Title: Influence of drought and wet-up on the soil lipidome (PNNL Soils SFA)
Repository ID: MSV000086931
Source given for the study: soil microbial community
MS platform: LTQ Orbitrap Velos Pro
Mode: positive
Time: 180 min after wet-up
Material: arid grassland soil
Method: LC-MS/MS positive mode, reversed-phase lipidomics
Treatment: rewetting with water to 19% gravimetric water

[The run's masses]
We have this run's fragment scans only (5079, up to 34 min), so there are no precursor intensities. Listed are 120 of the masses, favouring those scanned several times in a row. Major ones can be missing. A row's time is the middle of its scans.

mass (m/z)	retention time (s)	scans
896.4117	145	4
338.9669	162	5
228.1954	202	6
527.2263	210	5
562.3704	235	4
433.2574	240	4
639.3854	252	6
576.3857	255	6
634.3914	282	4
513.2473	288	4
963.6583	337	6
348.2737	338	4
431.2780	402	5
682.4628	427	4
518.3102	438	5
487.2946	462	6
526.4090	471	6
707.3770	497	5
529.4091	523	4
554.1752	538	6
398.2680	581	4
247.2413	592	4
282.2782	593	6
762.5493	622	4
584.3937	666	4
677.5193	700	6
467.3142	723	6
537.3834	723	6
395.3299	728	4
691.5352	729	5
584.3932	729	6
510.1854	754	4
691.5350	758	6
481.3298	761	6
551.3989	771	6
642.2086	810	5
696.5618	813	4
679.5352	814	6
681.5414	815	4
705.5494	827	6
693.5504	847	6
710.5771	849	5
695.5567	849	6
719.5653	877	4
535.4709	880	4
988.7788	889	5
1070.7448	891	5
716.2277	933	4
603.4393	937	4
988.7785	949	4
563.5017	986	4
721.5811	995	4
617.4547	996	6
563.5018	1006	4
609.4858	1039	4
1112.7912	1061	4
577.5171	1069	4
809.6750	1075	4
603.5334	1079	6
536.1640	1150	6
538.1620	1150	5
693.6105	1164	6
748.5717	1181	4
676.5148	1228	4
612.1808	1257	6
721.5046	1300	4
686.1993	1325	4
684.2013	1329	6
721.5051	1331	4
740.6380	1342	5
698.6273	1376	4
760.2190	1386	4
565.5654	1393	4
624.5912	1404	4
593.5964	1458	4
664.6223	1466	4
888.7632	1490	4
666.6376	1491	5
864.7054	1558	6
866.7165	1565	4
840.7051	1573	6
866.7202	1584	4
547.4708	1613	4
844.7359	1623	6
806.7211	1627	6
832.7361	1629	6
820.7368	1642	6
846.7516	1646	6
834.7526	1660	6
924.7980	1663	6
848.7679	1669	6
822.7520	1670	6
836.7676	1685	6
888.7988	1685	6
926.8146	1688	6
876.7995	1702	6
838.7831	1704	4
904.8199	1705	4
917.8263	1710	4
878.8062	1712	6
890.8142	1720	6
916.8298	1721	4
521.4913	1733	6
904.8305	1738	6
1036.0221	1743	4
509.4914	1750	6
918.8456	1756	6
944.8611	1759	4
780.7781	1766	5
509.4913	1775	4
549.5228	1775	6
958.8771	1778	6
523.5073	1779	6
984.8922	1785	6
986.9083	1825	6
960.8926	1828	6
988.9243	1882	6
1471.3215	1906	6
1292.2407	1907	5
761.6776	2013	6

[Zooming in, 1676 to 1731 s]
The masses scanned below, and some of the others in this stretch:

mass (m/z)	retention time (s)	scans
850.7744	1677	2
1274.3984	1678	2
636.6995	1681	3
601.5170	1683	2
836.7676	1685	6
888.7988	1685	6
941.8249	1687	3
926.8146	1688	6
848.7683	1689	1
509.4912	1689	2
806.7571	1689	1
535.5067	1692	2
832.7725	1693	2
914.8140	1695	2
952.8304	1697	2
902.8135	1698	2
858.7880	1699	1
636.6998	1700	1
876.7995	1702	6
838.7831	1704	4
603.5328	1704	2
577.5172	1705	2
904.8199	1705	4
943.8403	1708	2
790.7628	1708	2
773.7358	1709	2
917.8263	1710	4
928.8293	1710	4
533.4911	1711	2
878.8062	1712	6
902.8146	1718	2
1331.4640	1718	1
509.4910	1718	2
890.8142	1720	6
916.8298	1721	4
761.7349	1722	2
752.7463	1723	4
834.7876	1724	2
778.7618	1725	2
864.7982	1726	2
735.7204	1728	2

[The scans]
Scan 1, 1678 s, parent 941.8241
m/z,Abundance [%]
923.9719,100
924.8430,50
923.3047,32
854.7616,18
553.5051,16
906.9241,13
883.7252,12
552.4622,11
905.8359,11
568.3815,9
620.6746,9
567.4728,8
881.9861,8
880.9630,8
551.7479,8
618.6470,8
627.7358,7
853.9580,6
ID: Tentative composition C59H109N2O6+. This ion alone may not settle the call.

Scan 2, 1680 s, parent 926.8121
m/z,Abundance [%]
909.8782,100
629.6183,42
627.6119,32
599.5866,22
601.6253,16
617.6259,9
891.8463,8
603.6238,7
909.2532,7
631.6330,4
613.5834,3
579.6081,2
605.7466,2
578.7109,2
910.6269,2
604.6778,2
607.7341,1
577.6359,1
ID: Tentative composition C59H108NO6+. A better scan would help confirm this.

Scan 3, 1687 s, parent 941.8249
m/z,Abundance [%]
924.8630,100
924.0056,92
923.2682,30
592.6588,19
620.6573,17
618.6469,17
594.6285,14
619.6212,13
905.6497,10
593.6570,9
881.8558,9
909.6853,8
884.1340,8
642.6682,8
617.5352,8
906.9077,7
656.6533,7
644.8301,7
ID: Tentative composition C59H109N2O6+. This ion alone may not settle the call.

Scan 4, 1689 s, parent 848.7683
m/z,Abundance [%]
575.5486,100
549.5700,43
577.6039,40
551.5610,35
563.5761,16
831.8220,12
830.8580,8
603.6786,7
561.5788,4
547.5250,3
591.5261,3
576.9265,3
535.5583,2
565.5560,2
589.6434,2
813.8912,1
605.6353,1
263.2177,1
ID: Tentative composition C53H102NO6+.

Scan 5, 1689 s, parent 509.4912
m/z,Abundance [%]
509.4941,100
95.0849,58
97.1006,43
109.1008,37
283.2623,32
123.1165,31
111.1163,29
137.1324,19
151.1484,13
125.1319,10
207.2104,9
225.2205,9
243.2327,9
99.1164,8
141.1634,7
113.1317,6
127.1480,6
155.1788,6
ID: Tentative composition C33H65O3+. Confidence 0.66.
Fragment ions:
- m/z 509.4941 precursor
- m/z 283.2623 C18H35O2+
- m/z 225.2205 C15H29O+
- m/z 207.2104 C15H27+
- m/z 155.1788 C11H23+
- m/z 151.1484 C11H19+
- m/z 141.1634 C10H21+
- m/z 137.1324 C10H17+
- m/z 127.1480 C9H19+
- m/z 125.1319 C9H17+
- m/z 123.1165 C9H15+
- m/z 113.1317 C8H17+
- m/z 111.1163 C8H15+
- m/z 109.1008 C8H13+
- m/z 99.1164 C7H15+
- m/z 97.1006 C7H13+
- m/z 95.0849 C7H11+

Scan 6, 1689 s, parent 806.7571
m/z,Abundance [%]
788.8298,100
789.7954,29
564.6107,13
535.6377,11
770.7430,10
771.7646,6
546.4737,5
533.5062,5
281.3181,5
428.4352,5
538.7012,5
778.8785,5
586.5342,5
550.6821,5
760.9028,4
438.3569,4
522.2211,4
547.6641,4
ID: Tentative composition C51H100NO5+.

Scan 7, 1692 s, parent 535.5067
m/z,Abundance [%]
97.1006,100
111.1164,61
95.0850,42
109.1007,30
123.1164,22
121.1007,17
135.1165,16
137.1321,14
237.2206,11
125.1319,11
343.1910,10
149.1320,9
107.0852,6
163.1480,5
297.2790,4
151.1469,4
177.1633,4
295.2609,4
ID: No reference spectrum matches. Tentative formulas, best first: C35H67O3+ 0.88. If C35H67O3+: assigned ions: 297.2790 C19H37O2+, 237.2206 C16H29O+, 177.1633 C13H21+, 163.1480 C12H19+, 151.1469 C11H19+, 149.1320 C11H17+, 137.1321 C10H17+, 135.1165 C10H15+, 125.1319 C9H17+, 123.1164 C9H15+, 121.1007 C9H13+, 111.1164 C8H15+, 109.1007 C8H13+, 107.0852 C8H11+, 97.1006 C7H13+, 95.0850 C7H11+.

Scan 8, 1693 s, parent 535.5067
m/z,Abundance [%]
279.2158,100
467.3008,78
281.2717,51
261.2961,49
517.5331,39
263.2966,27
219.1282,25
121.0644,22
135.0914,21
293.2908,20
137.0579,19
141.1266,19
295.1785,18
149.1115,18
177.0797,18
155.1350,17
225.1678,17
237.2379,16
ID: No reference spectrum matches. No confident formula. Low-mass fragments fit 135.0914 C8H11N2+, 121.0644 C8H9O+.

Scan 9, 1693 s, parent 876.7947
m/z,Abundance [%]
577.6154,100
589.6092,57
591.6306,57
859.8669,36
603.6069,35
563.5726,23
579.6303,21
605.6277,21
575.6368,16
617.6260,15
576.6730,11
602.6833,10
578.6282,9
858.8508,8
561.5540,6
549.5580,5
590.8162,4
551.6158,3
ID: The ion is C55H106NO6+. Confidence 0.97. Likely class: Glycerolipids. A better scan would help confirm this.
Fragment ions:
- m/z 603.6069 C41H79O2+
- m/z 563.5726 C38H75O2+
- m/z 549.5580 C37H73O2+

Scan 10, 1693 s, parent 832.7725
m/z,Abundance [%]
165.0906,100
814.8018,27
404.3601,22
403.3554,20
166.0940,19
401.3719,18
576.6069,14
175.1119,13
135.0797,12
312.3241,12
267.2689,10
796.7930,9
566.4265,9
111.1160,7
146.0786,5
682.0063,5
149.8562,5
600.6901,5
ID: Tentative composition C53H102NO5+. A better scan would help confirm this. Confidence 0.79.
Fragment ions:
- m/z 576.6069 C39H78NO+
- m/z 403.3554 C27H47O2+
- m/z 312.3241 C20H42NO+
- m/z 175.1119 C12H15O+
- m/z 165.0906 C10H13O2+
- m/z 135.0797 C9H11O+
- m/z 111.1160 C8H15+

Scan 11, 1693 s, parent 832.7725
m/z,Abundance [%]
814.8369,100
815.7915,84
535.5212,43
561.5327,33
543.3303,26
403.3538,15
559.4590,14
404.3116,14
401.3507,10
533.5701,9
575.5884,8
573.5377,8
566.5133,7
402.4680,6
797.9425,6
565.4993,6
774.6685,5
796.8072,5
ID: Tentative composition C53H102NO5+. A better scan would help confirm this.

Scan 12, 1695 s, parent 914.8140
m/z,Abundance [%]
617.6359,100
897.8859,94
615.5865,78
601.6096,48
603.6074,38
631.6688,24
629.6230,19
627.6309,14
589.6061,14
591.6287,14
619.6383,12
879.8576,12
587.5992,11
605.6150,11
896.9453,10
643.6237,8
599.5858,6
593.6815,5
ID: Tentative composition C58H108NO6+.

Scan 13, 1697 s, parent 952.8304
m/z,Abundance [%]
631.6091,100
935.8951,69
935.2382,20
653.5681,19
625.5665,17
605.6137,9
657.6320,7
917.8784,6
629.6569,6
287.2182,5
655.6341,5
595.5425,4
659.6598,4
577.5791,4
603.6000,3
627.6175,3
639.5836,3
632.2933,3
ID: Tentative composition C61H110NO6+.

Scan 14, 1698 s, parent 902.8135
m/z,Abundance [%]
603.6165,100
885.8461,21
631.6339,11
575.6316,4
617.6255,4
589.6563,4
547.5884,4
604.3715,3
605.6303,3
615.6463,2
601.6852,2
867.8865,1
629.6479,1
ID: Tentative composition C57H108NO6+.

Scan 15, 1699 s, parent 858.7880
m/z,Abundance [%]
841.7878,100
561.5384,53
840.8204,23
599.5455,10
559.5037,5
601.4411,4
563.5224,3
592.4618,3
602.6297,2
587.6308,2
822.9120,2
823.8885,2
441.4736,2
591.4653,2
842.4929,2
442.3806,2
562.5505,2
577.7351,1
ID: Tentative composition C55H104NO5+. Confidence 0.65.
Fragment ions:
- m/z 841.7878 C55H103NO4+•

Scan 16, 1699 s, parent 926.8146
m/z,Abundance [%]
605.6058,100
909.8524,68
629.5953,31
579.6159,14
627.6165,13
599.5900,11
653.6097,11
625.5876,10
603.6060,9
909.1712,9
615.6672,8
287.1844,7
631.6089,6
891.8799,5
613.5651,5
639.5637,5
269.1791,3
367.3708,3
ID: The ion is C59H108NO6+.

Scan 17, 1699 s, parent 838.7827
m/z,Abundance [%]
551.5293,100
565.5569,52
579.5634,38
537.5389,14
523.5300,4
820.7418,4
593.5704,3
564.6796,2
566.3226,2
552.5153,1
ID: Tentative composition C52H104NO6+. A better scan would help confirm this.

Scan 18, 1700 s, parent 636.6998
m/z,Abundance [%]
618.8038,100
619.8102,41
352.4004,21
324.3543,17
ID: Reads as inorganic or metal-containing ion. A better scan would help confirm this. Confidence 0.78.

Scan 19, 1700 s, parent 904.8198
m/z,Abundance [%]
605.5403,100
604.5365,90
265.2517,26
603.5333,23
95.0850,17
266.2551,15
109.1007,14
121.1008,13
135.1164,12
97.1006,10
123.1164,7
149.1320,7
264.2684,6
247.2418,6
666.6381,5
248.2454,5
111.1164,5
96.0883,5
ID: The ion is C57H108NO6+. What was isolated is the M+2 isotope of that ion.

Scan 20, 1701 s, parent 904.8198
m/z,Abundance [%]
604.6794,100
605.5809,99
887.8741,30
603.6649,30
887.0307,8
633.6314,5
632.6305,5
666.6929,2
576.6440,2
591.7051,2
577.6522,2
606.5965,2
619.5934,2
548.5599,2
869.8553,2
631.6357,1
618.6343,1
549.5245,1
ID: Tentative composition C57H108NO6+. What was isolated is the M+2 isotope of that ion.

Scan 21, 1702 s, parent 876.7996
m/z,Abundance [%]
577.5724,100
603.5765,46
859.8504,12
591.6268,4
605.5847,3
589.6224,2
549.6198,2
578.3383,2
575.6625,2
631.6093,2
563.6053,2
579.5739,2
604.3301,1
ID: Tentative composition C55H106NO6+. A better scan would help confirm this.

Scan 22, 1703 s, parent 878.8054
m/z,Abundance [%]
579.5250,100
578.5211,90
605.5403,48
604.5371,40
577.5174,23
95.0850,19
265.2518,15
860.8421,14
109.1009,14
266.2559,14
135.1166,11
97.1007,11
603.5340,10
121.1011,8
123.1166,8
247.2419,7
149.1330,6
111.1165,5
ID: The ion is C55H106NO6+. What was isolated is the M+2 isotope of that ion.

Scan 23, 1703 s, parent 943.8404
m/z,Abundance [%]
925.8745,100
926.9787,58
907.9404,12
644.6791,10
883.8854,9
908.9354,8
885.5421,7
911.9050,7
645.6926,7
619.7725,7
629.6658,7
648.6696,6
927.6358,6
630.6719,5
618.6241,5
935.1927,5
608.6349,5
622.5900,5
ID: Tentative composition C59H111N2O6+. This ion alone may not settle the call.

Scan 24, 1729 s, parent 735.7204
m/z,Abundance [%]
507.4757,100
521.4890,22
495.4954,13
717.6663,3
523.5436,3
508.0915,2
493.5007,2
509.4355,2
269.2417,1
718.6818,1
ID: Tentative composition C48H95O4+. A better scan would help confirm this. Confidence 0.69.
Fragment ions:
- m/z 507.4757 C33H63O3+

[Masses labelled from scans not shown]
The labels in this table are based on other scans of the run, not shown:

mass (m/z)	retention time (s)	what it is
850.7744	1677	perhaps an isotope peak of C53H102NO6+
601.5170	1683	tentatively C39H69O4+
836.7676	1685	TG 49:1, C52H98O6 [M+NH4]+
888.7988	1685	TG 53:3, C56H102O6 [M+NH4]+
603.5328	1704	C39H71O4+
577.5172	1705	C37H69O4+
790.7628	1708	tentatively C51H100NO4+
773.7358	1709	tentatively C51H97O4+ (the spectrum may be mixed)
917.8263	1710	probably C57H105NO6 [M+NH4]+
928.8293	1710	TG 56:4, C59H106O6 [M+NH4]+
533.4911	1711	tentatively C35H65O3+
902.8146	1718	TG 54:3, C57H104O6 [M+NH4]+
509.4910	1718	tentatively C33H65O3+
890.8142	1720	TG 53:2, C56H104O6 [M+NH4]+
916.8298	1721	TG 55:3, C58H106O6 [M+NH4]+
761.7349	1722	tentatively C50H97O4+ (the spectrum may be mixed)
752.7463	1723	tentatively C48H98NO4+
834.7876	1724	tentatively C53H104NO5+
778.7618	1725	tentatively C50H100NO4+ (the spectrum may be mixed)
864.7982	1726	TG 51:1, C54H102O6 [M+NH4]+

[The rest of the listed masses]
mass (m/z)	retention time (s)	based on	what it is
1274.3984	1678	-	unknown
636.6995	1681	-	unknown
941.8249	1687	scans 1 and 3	tentatively C59H109N2O6+
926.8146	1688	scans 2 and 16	tentatively C59H108NO6+
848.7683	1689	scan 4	tentatively C53H102NO6+
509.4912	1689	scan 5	tentatively C33H65O3+
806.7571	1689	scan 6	tentatively C51H100NO5+
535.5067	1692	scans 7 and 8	unknown
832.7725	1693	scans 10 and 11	tentatively C53H102NO5+
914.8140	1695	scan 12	tentatively C58H108NO6+
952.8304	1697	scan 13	tentatively C61H110NO6+
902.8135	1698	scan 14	tentatively C57H108NO6+
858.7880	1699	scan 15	tentatively C55H104NO5+
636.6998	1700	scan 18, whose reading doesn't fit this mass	unknown
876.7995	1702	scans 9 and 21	probably C55H106NO6+
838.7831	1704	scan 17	tentatively C52H104NO6+
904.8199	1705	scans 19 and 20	perhaps an isotope peak of C57H108NO6+
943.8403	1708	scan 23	tentatively C59H111N2O6+
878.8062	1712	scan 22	perhaps an isotope peak of C55H106NO6+
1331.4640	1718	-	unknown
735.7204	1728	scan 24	tentatively C48H95O4+